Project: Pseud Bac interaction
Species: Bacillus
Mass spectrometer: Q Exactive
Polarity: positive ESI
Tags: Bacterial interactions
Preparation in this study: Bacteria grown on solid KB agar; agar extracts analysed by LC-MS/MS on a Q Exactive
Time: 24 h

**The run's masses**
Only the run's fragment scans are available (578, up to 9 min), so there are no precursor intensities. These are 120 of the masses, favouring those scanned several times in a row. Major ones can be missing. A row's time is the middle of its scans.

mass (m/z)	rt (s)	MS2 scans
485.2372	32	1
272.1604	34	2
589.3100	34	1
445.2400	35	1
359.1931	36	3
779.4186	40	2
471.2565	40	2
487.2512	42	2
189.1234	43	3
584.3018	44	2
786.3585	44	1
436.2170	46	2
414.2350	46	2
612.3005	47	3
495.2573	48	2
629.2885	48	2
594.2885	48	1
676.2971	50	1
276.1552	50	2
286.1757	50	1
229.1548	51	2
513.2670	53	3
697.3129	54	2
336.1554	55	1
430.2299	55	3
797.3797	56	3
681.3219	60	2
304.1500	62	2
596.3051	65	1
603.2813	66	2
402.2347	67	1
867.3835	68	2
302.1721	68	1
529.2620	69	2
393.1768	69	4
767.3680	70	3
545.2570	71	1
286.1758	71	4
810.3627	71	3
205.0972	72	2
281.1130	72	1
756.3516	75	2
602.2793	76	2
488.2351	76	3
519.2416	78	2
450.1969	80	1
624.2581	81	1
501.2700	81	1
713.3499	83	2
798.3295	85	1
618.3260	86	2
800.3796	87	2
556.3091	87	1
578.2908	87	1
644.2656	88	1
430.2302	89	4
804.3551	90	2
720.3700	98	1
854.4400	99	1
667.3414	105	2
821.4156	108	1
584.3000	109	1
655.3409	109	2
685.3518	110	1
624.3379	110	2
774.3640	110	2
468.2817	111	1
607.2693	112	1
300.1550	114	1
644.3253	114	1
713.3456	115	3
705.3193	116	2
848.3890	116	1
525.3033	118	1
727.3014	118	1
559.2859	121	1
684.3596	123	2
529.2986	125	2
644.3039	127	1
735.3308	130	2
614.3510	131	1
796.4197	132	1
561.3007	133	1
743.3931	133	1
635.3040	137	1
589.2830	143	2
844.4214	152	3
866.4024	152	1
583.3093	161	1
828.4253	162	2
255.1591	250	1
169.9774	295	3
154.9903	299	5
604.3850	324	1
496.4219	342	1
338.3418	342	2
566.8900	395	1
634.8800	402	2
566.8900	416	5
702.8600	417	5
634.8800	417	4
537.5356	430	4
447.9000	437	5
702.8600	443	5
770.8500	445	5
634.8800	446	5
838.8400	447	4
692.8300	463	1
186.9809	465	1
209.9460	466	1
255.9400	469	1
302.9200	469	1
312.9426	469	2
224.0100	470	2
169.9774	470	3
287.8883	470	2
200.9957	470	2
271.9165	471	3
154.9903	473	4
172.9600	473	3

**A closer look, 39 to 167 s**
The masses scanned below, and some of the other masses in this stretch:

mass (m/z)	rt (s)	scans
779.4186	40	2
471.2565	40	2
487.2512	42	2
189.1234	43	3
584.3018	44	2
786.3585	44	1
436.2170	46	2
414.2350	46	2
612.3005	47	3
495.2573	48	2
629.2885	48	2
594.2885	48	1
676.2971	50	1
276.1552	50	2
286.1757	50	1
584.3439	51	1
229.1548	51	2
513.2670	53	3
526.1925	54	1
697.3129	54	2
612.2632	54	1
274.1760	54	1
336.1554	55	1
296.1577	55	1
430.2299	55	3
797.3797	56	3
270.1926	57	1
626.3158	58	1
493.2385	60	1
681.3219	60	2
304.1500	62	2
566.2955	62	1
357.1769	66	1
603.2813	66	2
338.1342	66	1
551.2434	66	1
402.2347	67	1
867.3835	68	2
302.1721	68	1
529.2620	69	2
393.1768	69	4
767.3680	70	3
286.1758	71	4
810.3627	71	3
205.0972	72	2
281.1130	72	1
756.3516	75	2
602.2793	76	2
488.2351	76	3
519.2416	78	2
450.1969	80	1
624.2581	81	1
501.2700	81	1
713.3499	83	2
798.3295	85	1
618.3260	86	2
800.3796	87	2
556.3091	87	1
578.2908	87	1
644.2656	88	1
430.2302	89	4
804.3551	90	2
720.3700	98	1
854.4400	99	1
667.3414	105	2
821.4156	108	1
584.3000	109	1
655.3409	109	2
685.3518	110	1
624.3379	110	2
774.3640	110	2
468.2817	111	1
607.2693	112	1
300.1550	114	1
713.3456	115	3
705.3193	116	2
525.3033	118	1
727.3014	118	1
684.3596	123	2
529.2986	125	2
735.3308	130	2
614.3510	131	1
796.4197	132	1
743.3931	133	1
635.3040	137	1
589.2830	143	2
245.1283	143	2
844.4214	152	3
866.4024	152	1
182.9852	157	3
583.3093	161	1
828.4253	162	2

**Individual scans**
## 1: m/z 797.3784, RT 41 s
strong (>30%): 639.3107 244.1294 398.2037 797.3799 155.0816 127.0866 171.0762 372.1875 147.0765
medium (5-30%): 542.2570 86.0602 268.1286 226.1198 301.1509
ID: Likely formula C33H52N10O13 ([M+H]+, ion C33H53N10O13+).
Assigned peaks: m/z 86.0602 C4H8NO+ | m/z 147.0765 C5H11N2O3+ | m/z 171.0762 C7H11N2O3+ | m/z 268.1286 C12H18N3O4+ | m/z 797.3799 C33H53N10O13+ (precursor)

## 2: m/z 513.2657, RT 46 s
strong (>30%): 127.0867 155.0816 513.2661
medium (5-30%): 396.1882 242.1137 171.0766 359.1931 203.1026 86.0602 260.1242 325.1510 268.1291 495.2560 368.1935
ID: [M+H]+ of C22H36N6O8; a weak lead is CC(C)C(NC(=O)C1CCCN1C(=O)CN)C(=O)NCC(=O)N1CCCC1C(=O)NC(CO)C(=O)O or something close to it.
Assigned peaks: m/z 86.0602 C4H8NO+ | m/z 171.0766 C7H11N2O3+ | m/z 203.1026 C8H15N2O4+ | m/z 242.1137 C10H16N3O4+ | m/z 260.1242 C10H18N3O5+ | m/z 268.1291 C12H18N3O4+ | m/z 325.1510 C14H21N4O5+ | m/z 359.1931 C15H27N4O6+ | m/z 368.1935 C16H26N5O5+ | m/z 396.1882 C17H26N5O6+ | m/z 495.2560 C22H35N6O7+ (loss of H2O) | m/z 513.2661 C22H37N6O8+ (precursor)

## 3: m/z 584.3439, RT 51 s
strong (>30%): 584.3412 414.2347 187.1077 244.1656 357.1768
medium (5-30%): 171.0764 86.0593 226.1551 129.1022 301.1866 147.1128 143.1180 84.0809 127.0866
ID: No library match. Ranked ion formulas (unconfirmed): C31H46N5O6+ 0.09. By mass alone: 171.0764 C7H11N2O3+, 147.1128 C6H15N2O2+, 143.1180 C7H15N2O+, 129.1022 C6H13N2O+, 86.0593 C4H8NO+, 84.0809 C5H10N+. Often a marker: 84.0809 (lysine or pipecolate immonium); isomers are possible.

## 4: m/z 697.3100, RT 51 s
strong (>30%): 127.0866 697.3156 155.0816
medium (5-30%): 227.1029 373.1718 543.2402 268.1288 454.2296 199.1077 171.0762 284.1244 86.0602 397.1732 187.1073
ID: Tentative composition C29H45N8O12+.
Assigned peaks: m/z 86.0602 C4H8NO+ | m/z 171.0762 C7H11N2O3+ | m/z 187.1073 C8H15N2O3+ | m/z 199.1077 C9H15N2O3+ | m/z 268.1288 C12H18N3O4+ | m/z 543.2402 C22H35N6O10+ | m/z 697.3156 C29H45N8O12+ (precursor)
Chance of each structure for C29H44N8O12 [M+H]+: CC(NC(=O)CNC(=O)C(CCC(=O)O)NC(=O)C1CCCN1C(=O)CNC(=O)C1CC(O)CN1C(=O)C1CCCN1C(=O)CN)C(=O)O (in silico), p=0.10 | not listed, p=0.90

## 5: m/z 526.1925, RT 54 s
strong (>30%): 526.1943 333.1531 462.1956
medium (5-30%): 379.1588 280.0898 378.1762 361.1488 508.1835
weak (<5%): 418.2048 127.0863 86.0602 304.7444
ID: Tentative composition C20H33N5NaO8S+. Another ion of the same compound would help confirm this.
Assigned peaks: m/z 379.1588 C15H24N4NaO6+ | m/z 418.2048 C18H29N5NaO5+ | m/z 462.1956 C19H29N5NaO7+ (loss of CH4OS) | m/z 508.1835 C20H31N5NaO7S+ (loss of H2O) | m/z 526.1943 C20H33N5NaO8S+ (precursor)

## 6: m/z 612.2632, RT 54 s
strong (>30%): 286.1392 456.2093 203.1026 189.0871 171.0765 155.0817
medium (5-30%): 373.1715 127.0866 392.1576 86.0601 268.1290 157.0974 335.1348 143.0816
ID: Tentative composition C25H38N7O11+. Another ion of the same compound would help confirm this.
Assigned peaks: m/z 86.0601 C4H8NO+ | m/z 143.0816 C6H11N2O2+ | m/z 157.0974 C7H13N2O2+ | m/z 171.0765 C7H11N2O3+ | m/z 189.0871 C7H13N2O4+ | m/z 203.1026 C8H15N2O4+ | m/z 268.1290 C12H18N3O4+ | m/z 286.1392 C12H20N3O5+ | m/z 392.1576 C17H22N5O6+ | m/z 456.2093 C19H30N5O8+

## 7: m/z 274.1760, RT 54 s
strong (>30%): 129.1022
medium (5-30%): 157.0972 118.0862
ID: [M+H]+ of C12H23N3O4; a weak lead is Gly-Val-Val, CC(C)C(NC(=O)C(NC(=O)CN)C(C)C)C(=O)O or something close to it.
Assigned peaks: m/z 118.0862 C5H12NO2+ | m/z 129.1022 C6H13N2O+ | m/z 157.0972 C7H13N2O2+

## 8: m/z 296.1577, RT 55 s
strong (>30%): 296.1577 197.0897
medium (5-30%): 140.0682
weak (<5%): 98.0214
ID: Appears at about the same time as scan 7, and together they fit one molecule, C12H23N3O4, as [M+H]+ there and [M+Na]+ here. That would make the ion C12H23N3NaO4+.
Assigned peaks: m/z 140.0682 C5H11NNaO2+ | m/z 197.0897 C7H14N2NaO3+ (loss of C5H9NO) | m/z 296.1577 C12H23N3NaO4+ (precursor)
Chance of each structure for C12H23N3O4 [M+Na]+: Gly-Val-Val, CC(C)C(NC(=O)C(NC(=O)CN)C(C)C)C(=O)O, p=0.49 | not listed, p=0.51

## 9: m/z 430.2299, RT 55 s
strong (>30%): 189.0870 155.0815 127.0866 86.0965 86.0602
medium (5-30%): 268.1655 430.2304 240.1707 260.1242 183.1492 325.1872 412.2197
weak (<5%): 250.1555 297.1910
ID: Likely formula C18H31N5O7 ([M+H]+, ion C18H32N5O7+).
Assigned peaks: m/z 86.0602 C4H8NO+ | m/z 86.0965 C5H12N+ | m/z 183.1492 C10H19N2O+ | m/z 189.0870 C7H13N2O4+ | m/z 240.1707 C12H22N3O2+ | m/z 250.1555 C13H20N3O2+ | m/z 260.1242 C10H18N3O5+ | m/z 268.1655 C13H22N3O3+ | m/z 325.1872 C15H25N4O4+ | m/z 412.2197 C18H30N5O6+ (loss of H2O) | m/z 430.2304 C18H32N5O7+ (precursor)
Chance of each structure for C18H31N5O7 [M+H]+: CC(C)CC(NC(=O)C1CCCN1C(=O)CN)C(=O)NCC(=O)NC(CO)C(=O)O, p=0.07 | CCC(C)C(NC(=O)C1CCCN1C(=O)CN)C(=O)NCC(=O)NC(CO)C(=O)O, p=0.04 | not listed, p=0.89

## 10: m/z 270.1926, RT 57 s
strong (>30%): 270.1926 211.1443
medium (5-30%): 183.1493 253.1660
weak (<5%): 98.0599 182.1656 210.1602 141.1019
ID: [M+H]+ of C12H23N5O2; a weak lead is cyclo(L-Leu-Arg), CC(C)CC1NC(=O)C(CCCNC(=N)N)NC1=O or something close to it.
Assigned peaks: m/z 98.0599 C5H8NO+ | m/z 182.1656 C10H20N3+ (loss of C2H4N2O2) | m/z 183.1493 C10H19N2O+ (loss of C2H5N3O) | m/z 210.1602 C11H20N3O+ (loss of CH4N2O) | m/z 211.1443 C11H19N2O2+ (loss of CH5N3) | m/z 253.1660 C12H21N4O2+ (loss of NH3) | m/z 270.1926 C12H24N5O2+ (precursor)
Chance of each structure for C12H23N5O2 [M+H]+: cyclo(L-Leu-Arg), CC(C)CC1NC(=O)C(CCCNC(=N)N)NC1=O, p=0.36 | CCC(C)C1NC(=O)C(CCCNC(=N)N)NC1=O (in silico), p=0.08 | not listed, p=0.56

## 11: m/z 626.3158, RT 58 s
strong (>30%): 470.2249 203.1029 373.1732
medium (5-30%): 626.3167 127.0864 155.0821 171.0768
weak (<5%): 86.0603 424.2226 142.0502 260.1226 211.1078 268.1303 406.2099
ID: Likely formula C27H43N7O10 ([M+H]+, ion C27H44N7O10+). Likely class: Polypeptides.
Assigned peaks: m/z 86.0603 C4H8NO+ | m/z 142.0502 C6H8NO3+ | m/z 171.0768 C7H11N2O3+ | m/z 211.1078 C10H15N2O3+ | m/z 424.2226 C24H30N3O4+ | m/z 470.2249 C20H32N5O8+ | m/z 626.3167 C27H44N7O10+ (precursor)
Chance of each structure for C27H43N7O10 [M+H]+: CC(C)C(N)C(=O)NCC(=O)N1CCCC1C(=O)N1CC(O)CC1C(=O)NCC(=O)N1CCCC1C(=O)NC(CO)C(=O)O (in silico), p=0.18 | not listed, p=0.82

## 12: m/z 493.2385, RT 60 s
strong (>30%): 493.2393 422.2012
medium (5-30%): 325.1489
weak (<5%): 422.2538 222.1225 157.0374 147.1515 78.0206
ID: Tentative composition C20H34N6NaO7+.

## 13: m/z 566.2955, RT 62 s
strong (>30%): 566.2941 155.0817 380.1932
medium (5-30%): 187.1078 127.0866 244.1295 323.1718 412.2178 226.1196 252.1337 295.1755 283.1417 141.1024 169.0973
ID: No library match. No formula scored well. By mass alone: 169.0973 C8H13N2O2+, 141.1024 C7H13N2O+.

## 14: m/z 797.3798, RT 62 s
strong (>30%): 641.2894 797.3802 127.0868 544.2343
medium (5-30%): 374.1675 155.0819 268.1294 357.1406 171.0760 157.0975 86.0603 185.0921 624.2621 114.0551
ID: Tentative composition C33H53N10O13+.
Assigned peaks: m/z 86.0603 C4H8NO+ | m/z 114.0551 C5H8NO2+ | m/z 157.0975 C7H13N2O2+ | m/z 171.0760 C7H11N2O3+ | m/z 185.0921 C8H13N2O3+ | m/z 797.3802 C33H53N10O13+ (precursor)
Chance of each structure for C33H52N10O13 [M+H]+: CC(C)C(N)C(=O)NCC(=O)N1CCCC1C(=O)N1CC(O)CC1C(=O)NCC(=O)N1CCCC1C(=O)NC(CO)C(=O)NCC(=O)NC(CC(N)=O)C(=O)O (in silico), p=0.13 | not listed, p=0.87

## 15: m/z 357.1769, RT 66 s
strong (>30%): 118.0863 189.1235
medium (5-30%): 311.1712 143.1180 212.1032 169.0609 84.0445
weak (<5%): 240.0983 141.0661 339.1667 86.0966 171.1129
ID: Likely formula C15H24N4O6 ([M+H]+, ion C15H25N4O6+).
Assigned peaks: m/z 84.0445 C4H6NO+ | m/z 118.0863 C5H12NO2+ | m/z 141.0661 C6H9N2O2+ | m/z 143.1180 C7H15N2O+ | m/z 169.0609 C7H9N2O3+ | m/z 189.1235 C8H17N2O3+ | m/z 212.1032 C9H14N3O3+ | m/z 240.0983 C10H14N3O4+ | m/z 311.1712 C14H23N4O4+ (loss of CH2O2)
Chance of each structure: CC(NC(=O)CNC(=O)C1CCC(=O)N1)C(=O)NC(C(=O)O)C(C)C as [M+H]+ (in silico), p=0.15 | CC(NC(=O)CNC(=O)C(N)CCC(=O)O)C(=O)NC(C(=O)O)C(C)C as [M+H-H2O]+ (in silico), p=0.03 | not listed, p=0.82

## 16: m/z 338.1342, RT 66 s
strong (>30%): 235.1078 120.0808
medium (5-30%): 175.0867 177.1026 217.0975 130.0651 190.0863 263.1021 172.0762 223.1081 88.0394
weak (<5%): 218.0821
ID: Likely Asp-Phe-Gly, NC(CC(=O)O)C(=O)NC(Cc1ccccc1)C(=O)NCC(=O)O or a close isomer (C15H19N3O6, [M+H]+).
Assigned peaks: m/z 88.0394 C3H6NO2+ | m/z 120.0808 C8H10N+ | m/z 130.0651 C9H8N+ | m/z 172.0762 C11H10NO+ | m/z 175.0867 C10H11N2O+ | m/z 177.1026 C10H13N2O+ | m/z 190.0863 C11H12NO2+ | m/z 217.0975 C12H13N2O2+ | m/z 223.1081 C11H15N2O3+ | m/z 235.1078 C12H15N2O3+ | m/z 263.1021 C13H15N2O4+ (loss of C2H5NO2)

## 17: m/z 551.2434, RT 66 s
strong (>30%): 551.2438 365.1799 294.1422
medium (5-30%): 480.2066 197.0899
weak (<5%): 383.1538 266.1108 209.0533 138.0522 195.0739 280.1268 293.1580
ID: Tentative composition C22H36N6NaO9+.
Assigned peaks: m/z 197.0899 C7H14N2NaO3+ | m/z 551.2438 C22H36N6NaO9+ (precursor)

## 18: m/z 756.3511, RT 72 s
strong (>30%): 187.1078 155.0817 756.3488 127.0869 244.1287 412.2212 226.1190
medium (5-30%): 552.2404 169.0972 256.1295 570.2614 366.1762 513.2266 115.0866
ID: Tentative composition C31H50N9O13+.
Assigned peaks: m/z 115.0866 C5H11N2O+ | m/z 169.0972 C8H13N2O2+ | m/z 187.1078 C8H15N2O3+ | m/z 226.1190 C10H16N3O3+ | m/z 244.1287 C10H18N3O4+ | m/z 756.3488 C31H50N9O13+ (precursor)

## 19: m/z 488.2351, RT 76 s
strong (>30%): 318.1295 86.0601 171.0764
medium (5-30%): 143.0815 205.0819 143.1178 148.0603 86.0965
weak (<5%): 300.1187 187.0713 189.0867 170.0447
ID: [M+H]+ of C20H33N5O9; a weak lead is CC(C)CC(NC(=O)CN)C(=O)N1CC(O)CC1C(=O)NCC(=O)NC(CCC(=O)O)C(=O)O or something close to it.
Assigned peaks: m/z 86.0601 C4H8NO+ | m/z 86.0965 C5H12N+ | m/z 143.0815 C6H11N2O2+ | m/z 143.1178 C7H15N2O+ | m/z 148.0603 C5H10NO4+ | m/z 171.0764 C7H11N2O3+ | m/z 205.0819 C7H13N2O5+ | m/z 318.1295 C12H20N3O7+
Chance of each structure for C20H33N5O9 [M+H]+: CC(C)CC(NC(=O)CN)C(=O)N1CC(O)CC1C(=O)NCC(=O)NC(CCC(=O)O)C(=O)O, p=0.41 | CCC(C)C(NC(=O)CN)C(=O)N1CC(O)CC1C(=O)NCC(=O)NC(CCC(=O)O)C(=O)O (in silico), p=0.04 | not listed, p=0.55

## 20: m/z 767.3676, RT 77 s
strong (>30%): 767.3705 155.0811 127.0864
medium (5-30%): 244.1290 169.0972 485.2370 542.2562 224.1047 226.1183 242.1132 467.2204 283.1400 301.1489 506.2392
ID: Likely formula C32H50N10O12 ([M+H]+, ion C32H51N10O12+).
Assigned peaks: m/z 169.0972 C8H13N2O2+ | m/z 226.1183 C10H16N3O3+ | m/z 242.1132 C10H16N3O4+ | m/z 244.1290 C10H18N3O4+ | m/z 542.2562 C22H36N7O9+ | m/z 767.3705 C32H51N10O12+ (precursor)
Chance of each structure for C32H50N10O12 [M+H]+: CC(NC(=O)C1CCCN1C(=O)CN)C(=O)NCC(=O)N1CCCC1C(=O)NC(CO)C(=O)NCC(=O)N1CCCC1C(=O)NC(C)C(=O)NCC(=O)O (in silico), p=0.12 | not listed, p=0.88

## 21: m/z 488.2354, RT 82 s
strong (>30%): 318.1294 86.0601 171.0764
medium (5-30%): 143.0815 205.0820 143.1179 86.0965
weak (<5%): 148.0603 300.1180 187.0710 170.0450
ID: [M+H]+ of C20H33N5O9; a weak lead is CC(C)CC(NC(=O)CN)C(=O)N1CC(O)CC1C(=O)NCC(=O)NC(CCC(=O)O)C(=O)O or something close to it.
Assigned peaks: m/z 86.0601 C4H8NO+ | m/z 86.0965 C5H12N+ | m/z 143.0815 C6H11N2O2+ | m/z 143.1179 C7H15N2O+ | m/z 148.0603 C5H10NO4+ | m/z 171.0764 C7H11N2O3+ | m/z 205.0820 C7H13N2O5+ | m/z 318.1294 C12H20N3O7+
Chance of each structure for C20H33N5O9 [M+H]+: CC(C)CC(NC(=O)CN)C(=O)N1CC(O)CC1C(=O)NCC(=O)NC(CCC(=O)O)C(=O)O, p=0.41 | CCC(C)C(NC(=O)CN)C(=O)N1CC(O)CC1C(=O)NCC(=O)NC(CCC(=O)O)C(=O)O (in silico), p=0.04 | not listed, p=0.55

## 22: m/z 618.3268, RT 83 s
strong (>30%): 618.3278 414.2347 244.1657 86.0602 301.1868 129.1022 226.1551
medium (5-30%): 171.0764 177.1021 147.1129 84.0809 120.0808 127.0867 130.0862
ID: Likely NCCCCC(NC(=O)C1CCCN1C(=O)CNC(=O)C1CC(O)CN1C(=O)C(Cc1ccccc1)NC(=O)CN)C(=O)O or a close isomer (C29H43N7O8, [M+H]+).
Assigned peaks: m/z 84.0809 C5H10N+ | m/z 86.0602 C4H8NO+ | m/z 120.0808 C8H10N+ | m/z 129.1022 C6H13N2O+ | m/z 130.0862 C6H12NO2+ | m/z 147.1129 C6H15N2O2+ | m/z 171.0764 C7H11N2O3+ | m/z 177.1021 C10H13N2O+ | m/z 226.1551 C11H20N3O2+ | m/z 244.1657 C11H22N3O3+ | m/z 301.1868 C13H25N4O4+ | m/z 414.2347 C18H32N5O6+ | m/z 618.3278 C29H44N7O8+ (precursor)

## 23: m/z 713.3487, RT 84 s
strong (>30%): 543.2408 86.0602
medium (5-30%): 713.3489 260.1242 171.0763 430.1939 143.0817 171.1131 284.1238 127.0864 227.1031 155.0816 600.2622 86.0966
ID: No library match. No formula scored well. By mass alone: 171.0763 C7H11N2O3+, 143.0817 C6H11N2O2+, 86.0966 C5H12N+, 86.0602 C4H8NO+.

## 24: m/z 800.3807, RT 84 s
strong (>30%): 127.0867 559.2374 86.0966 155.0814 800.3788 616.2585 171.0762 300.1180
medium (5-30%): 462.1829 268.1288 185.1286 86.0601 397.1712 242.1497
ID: Likely formula C33H53N9O14 ([M+H]+, ion C33H54N9O14+). Likely class: Polypeptides.
Assigned peaks: m/z 86.0601 C4H8NO+ | m/z 86.0966 C5H12N+ | m/z 171.0762 C7H11N2O3+ | m/z 185.1286 C9H17N2O2+ | m/z 242.1497 C11H20N3O3+ | m/z 268.1288 C12H18N3O4+ | m/z 800.3788 C33H54N9O14+ (precursor)

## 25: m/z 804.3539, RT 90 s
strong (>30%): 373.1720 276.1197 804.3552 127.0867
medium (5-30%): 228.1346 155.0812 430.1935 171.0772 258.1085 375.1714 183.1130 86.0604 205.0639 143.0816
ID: Likely formula C32H53N9O13S ([M+H]+, ion C32H54N9O13S+).
Assigned peaks: m/z 86.0604 C4H8NO+ | m/z 143.0816 C6H11N2O2+ | m/z 171.0772 C7H11N2O3+ | m/z 804.3552 C32H54N9O13S+ (precursor)

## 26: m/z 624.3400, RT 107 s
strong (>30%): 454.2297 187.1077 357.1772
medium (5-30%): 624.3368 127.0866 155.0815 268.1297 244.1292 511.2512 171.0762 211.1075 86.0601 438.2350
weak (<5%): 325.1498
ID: Likely formula C28H45N7O9 ([M+H]+, ion C28H46N7O9+).
Assigned peaks: m/z 86.0601 C4H8NO+ | m/z 171.0762 C7H11N2O3+ | m/z 187.1077 C8H15N2O3+ | m/z 211.1075 C10H15N2O3+ | m/z 357.1772 C15H25N4O6+ | m/z 438.2350 C20H32N5O6+ | m/z 454.2297 C20H32N5O7+ | m/z 511.2512 C22H35N6O8+ | m/z 624.3368 C28H46N7O9+ (precursor)

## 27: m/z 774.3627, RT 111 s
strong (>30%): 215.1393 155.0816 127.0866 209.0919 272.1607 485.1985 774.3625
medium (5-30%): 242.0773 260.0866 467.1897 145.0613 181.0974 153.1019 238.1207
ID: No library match. No formula scored well.

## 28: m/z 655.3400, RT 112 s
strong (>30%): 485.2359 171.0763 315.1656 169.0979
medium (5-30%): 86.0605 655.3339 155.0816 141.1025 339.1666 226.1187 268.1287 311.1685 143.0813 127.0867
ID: Likely formula C28H46N8O10 ([M+H]+, ion C28H47N8O10+).
Assigned peaks: m/z 86.0605 C4H8NO+ | m/z 141.1025 C7H13N2O+ | m/z 143.0813 C6H11N2O2+ | m/z 169.0979 C8H13N2O2+ | m/z 171.0763 C7H11N2O3+ | m/z 226.1187 C10H16N3O3+ | m/z 268.1287 C12H18N3O4+ | m/z 655.3339 C28H47N8O10+ (precursor)

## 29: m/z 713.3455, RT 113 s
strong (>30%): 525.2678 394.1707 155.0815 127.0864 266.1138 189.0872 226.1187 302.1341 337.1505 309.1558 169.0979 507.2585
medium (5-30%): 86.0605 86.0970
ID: Likely formula C30H48N8O12 ([M+H]+, ion C30H49N8O12+). This scan alone may not settle the call.
Assigned peaks: m/z 86.0605 C4H8NO+ | m/z 86.0970 C5H12N+ | m/z 169.0979 C8H13N2O2+ | m/z 189.0872 C7H13N2O4+ | m/z 226.1187 C10H16N3O3+ | m/z 302.1341 C12H20N3O6+

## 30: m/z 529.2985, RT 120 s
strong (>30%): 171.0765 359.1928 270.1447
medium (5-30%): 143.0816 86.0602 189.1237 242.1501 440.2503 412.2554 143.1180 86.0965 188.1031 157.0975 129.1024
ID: Likely formula C23H40N6O8 ([M+H]+, ion C23H41N6O8+). Likely class: Carboxylic acids and derivatives.
Assigned peaks: m/z 86.0602 C4H8NO+ | m/z 86.0965 C5H12N+ | m/z 129.1024 C6H13N2O+ | m/z 143.0816 C6H11N2O2+ | m/z 143.1180 C7H15N2O+ | m/z 157.0975 C7H13N2O2+ | m/z 171.0765 C7H11N2O3+ | m/z 188.1031 C7H14N3O3+ | m/z 189.1237 C8H17N2O3+ | m/z 242.1501 C11H20N3O3+ | m/z 270.1447 C12H20N3O4+ | m/z 359.1928 C15H27N4O6+ | m/z 412.2554 C19H34N5O5+ | m/z 440.2503 C20H34N5O6+ (loss of C3H7NO2)

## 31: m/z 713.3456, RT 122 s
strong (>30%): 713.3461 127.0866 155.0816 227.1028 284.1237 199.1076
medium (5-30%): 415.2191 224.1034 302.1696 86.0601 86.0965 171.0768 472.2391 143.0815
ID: Likely formula C30H48N8O12 ([M+H]+, ion C30H49N8O12+).
Assigned peaks: m/z 86.0601 C4H8NO+ | m/z 86.0965 C5H12N+ | m/z 143.0815 C6H11N2O2+ | m/z 171.0768 C7H11N2O3+ | m/z 199.1076 C9H15N2O3+ | m/z 224.1034 C10H14N3O3+ | m/z 284.1237 C12H18N3O5+ | m/z 713.3461 C30H49N8O12+ (precursor)

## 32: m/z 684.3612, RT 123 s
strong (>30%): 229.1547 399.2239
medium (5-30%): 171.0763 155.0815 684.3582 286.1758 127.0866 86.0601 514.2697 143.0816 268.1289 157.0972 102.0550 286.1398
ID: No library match. Ranked ion formulas (unconfirmed): C35H50N5O9+ 0.14. By mass alone: 171.0763 C7H11N2O3+, 157.0972 C7H13N2O2+, 143.0816 C6H11N2O2+, 102.0550 C4H8NO2+, 86.0601 C4H8NO+.

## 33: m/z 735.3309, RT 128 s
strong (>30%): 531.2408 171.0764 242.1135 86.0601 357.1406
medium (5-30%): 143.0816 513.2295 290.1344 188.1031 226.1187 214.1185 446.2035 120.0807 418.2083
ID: Likely formula C32H46N8O12 ([M+H]+, ion C32H47N8O12+).
Assigned peaks: m/z 86.0601 C4H8NO+ | m/z 120.0807 C8H10N+ | m/z 143.0816 C6H11N2O2+ | m/z 171.0764 C7H11N2O3+ | m/z 188.1031 C7H14N3O3+ | m/z 214.1185 C9H16N3O3+ | m/z 226.1187 C10H16N3O3+ | m/z 242.1135 C10H16N3O4+ | m/z 513.2295 C21H33N6O9+
Chance of each structure for C32H46N8O12 [M+H]+: CC(NC(=O)CNC(=O)C1CC(O)CN1C(=O)C(Cc1ccccc1)NC(=O)CN)C(=O)NC(CC(=O)O)C(=O)NCC(=O)NC(C(=O)O)C(C)C (in silico), p=0.14 | not listed, p=0.86

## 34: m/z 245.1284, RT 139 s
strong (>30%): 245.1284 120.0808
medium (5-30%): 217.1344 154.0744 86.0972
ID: Likely cyclo(L-Phe-D-Pro), O=C1NC(Cc2ccccc2)C(=O)N2CCCC12 or a close isomer (C14H16N2O2, [M+H]+).
Assigned peaks: m/z 86.0972 C5H12N+ | m/z 120.0808 C8H10N+ | m/z 154.0744 C7H10N2O2+• | m/z 217.1344 C13H17N2O+ (loss of CO) | m/z 245.1284 C14H17N2O2+ (precursor)

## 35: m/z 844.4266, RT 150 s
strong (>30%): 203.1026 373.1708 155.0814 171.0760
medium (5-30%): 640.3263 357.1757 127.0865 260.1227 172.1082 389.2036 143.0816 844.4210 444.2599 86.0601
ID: Tentative composition C39H58N9O12+.
Assigned peaks: m/z 86.0601 C4H8NO+ | m/z 143.0816 C6H11N2O2+ | m/z 171.0760 C7H11N2O3+ | m/z 172.1082 C7H14N3O2+ | m/z 203.1026 C8H15N2O4+ | m/z 844.4210 C39H58N9O12+ (precursor)

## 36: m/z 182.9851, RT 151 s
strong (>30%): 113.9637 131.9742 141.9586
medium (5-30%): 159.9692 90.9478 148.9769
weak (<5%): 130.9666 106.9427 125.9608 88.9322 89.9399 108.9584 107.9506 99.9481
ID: Likely inorganic or metal-containing ion.

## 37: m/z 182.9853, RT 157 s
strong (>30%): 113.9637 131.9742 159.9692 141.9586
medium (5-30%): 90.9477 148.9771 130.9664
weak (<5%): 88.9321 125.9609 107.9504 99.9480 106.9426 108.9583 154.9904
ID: Likely inorganic or metal-containing ion.

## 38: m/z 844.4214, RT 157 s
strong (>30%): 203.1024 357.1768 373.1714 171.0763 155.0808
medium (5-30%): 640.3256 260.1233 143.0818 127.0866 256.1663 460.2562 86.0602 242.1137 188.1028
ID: Tentative composition C39H58N9O12+.
Assigned peaks: m/z 86.0602 C4H8NO+ | m/z 143.0818 C6H11N2O2+ | m/z 171.0763 C7H11N2O3+ | m/z 188.1028 C7H14N3O3+ | m/z 203.1024 C8H15N2O4+ | m/z 256.1663 C12H22N3O3+ | m/z 260.1233 C10H18N3O5+

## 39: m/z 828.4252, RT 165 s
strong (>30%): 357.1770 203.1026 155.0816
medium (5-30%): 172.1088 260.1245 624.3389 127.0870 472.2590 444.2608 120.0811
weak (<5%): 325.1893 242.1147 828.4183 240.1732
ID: Likely formula C39H57N9O11 ([M+H]+, ion C39H58N9O11+). Likely class: Polypeptides.
Assigned peaks: m/z 120.0811 C8H10N+ | m/z 172.1088 C7H14N3O2+ | m/z 203.1026 C8H15N2O4+ | m/z 828.4183 C39H58N9O11+ (precursor)

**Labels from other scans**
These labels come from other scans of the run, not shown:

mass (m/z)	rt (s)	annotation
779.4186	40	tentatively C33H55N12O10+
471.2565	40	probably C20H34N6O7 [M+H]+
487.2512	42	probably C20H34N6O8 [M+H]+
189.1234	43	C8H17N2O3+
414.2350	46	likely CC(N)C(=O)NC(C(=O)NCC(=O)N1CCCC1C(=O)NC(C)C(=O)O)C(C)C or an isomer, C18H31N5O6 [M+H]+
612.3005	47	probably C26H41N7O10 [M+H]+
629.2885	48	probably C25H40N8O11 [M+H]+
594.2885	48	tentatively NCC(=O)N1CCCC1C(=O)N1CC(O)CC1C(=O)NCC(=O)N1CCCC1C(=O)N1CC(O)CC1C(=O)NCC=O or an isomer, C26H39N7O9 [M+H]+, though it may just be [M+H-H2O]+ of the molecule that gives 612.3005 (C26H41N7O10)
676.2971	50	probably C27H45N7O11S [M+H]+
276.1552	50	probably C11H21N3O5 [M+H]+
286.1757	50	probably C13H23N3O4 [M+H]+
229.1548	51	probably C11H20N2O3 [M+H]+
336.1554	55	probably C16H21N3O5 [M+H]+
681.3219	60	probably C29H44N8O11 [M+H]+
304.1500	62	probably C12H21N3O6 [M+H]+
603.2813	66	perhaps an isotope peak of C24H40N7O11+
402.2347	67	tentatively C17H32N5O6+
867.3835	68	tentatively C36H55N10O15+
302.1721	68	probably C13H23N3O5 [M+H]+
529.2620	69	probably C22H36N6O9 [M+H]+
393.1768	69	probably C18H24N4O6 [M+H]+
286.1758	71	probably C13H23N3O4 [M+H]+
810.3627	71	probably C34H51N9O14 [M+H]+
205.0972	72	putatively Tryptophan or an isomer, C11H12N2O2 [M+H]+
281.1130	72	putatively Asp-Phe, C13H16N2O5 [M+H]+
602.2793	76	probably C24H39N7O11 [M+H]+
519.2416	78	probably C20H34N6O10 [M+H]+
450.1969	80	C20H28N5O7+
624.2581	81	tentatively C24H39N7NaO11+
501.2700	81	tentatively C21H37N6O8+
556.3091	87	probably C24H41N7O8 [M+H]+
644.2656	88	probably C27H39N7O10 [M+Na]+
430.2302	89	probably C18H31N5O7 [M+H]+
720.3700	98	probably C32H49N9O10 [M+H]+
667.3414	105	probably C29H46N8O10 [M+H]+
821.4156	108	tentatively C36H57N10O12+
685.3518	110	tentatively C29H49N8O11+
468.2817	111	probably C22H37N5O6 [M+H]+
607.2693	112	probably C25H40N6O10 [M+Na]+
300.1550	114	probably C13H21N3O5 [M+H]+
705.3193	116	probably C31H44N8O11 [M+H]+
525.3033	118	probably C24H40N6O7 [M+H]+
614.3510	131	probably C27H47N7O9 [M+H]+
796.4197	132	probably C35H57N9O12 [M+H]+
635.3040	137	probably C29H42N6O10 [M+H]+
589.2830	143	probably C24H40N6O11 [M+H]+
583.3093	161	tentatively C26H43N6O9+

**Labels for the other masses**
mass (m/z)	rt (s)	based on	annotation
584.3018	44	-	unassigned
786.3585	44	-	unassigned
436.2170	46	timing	probably [M+Na]+ of the molecule that gives 414.2350 (C18H31N5O6)
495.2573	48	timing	probably [M+H-H2O]+ of the molecule that gives 513.2670 (C22H36N6O8)
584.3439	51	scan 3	unassigned
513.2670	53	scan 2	tentatively CC(C)C(NC(=O)C1CCCN1C(=O)CN)C(=O)NCC(=O)N1CCCC1C(=O)NC(CO)C(=O)O or an isomer, C22H36N6O8 [M+H]+
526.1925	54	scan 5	tentatively C20H33N5NaO8S+
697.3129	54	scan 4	tentatively C29H45N8O12+
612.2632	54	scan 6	tentatively C25H38N7O11+
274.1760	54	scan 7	tentatively Gly-Val-Val or an isomer, C12H23N3O4 [M+H]+
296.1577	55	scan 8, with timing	probably [M+Na]+ of the molecule that gives 274.1760 (tentatively Gly-Val-Val or an isomer)
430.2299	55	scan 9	probably C18H31N5O7 [M+H]+
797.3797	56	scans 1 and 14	probably C33H52N10O13 [M+H]+
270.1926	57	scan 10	tentatively cyclo(L-Leu-Arg) or an isomer, C12H23N5O2 [M+H]+
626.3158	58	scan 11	probably C27H43N7O10 [M+H]+
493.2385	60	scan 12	tentatively C20H34N6NaO7+
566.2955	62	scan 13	unassigned
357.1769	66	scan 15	probably C15H24N4O6 [M+H]+
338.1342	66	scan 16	likely Asp-Phe-Gly or an isomer, C15H19N3O6 [M+H]+
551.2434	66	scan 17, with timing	probably [M+Na]+ of the molecule that gives 529.2620 (C22H36N6O9)
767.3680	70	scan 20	probably C32H50N10O12 [M+H]+
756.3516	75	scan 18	tentatively C31H50N9O13+
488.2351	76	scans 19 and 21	tentatively CC(C)CC(NC(=O)CN)C(=O)N1CC(O)CC1C(=O)NCC(=O)NC(CCC(=O)O)C(=O)O or an isomer, C20H33N5O9 [M+H]+
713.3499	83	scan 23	unassigned
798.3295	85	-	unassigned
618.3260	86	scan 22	likely NCCCCC(NC(=O)C1CCCN1C(=O)CNC(=O)C1CC(O)CN1C(=O)C(Cc1ccccc1)NC(=O)CN)C(=O)O or an isomer, C29H43N7O8 [M+H]+
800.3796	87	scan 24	probably C33H53N9O14 [M+H]+
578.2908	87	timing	probably [M+Na]+ of the molecule that gives 556.3091 (C24H41N7O8)
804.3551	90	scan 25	probably C32H53N9O13S [M+H]+
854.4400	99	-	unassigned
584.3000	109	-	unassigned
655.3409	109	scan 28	probably C28H46N8O10 [M+H]+
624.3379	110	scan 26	probably C28H45N7O9 [M+H]+
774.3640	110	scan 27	unassigned
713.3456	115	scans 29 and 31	probably C30H48N8O12 [M+H]+
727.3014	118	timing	probably [M+Na]+ of the molecule that gives 705.3193 (C31H44N8O11)
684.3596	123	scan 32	unassigned
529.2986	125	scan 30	probably C23H40N6O8 [M+H]+
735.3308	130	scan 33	probably C32H46N8O12 [M+H]+
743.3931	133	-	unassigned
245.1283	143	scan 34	likely cyclo(L-Phe-D-Pro) or an isomer, C14H16N2O2 [M+H]+
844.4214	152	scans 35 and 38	tentatively C39H58N9O12+
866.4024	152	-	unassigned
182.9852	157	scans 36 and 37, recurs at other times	probably an inorganic or metal-containing ion (perhaps background, or a peak's tail)
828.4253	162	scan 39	probably C39H57N9O11 [M+H]+

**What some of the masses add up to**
- At 46 s, 2 masses probably come from one molecule, likely CC(N)C(=O)NC(C(=O)NCC(=O)N1CCCC1C(=O)NC(C)C(=O)O)C(C)C or an isomer (C18H31N5O6): 414.2350 [M+H]+ and 436.2170 [M+Na]+.
- At 53 s, 2 masses probably come from one molecule, tentatively CC(C)C(NC(=O)C1CCCN1C(=O)CN)C(=O)NCC(=O)N1CCCC1C(=O)NC(CO)C(=O)O or an isomer (C22H36N6O8): 513.2670 [M+H]+ and 495.2573 [M+H-H2O]+.
- At 54 s, 2 masses probably come from one molecule, tentatively Gly-Val-Val or an isomer (C12H23N3O4): 274.1760 [M+H]+ and 296.1577 [M+Na]+.
- At 69 s, 2 masses probably come from one molecule, C22H36N6O9: 529.2620 [M+H]+ and 551.2434 [M+Na]+.
- At 87 s, 2 masses probably come from one molecule, C24H41N7O8: 556.3091 [M+H]+ and 578.2908 [M+Na]+.
- At 116 s, 2 masses probably come from one molecule, C31H44N8O11: 705.3193 [M+H]+ and 727.3014 [M+Na]+.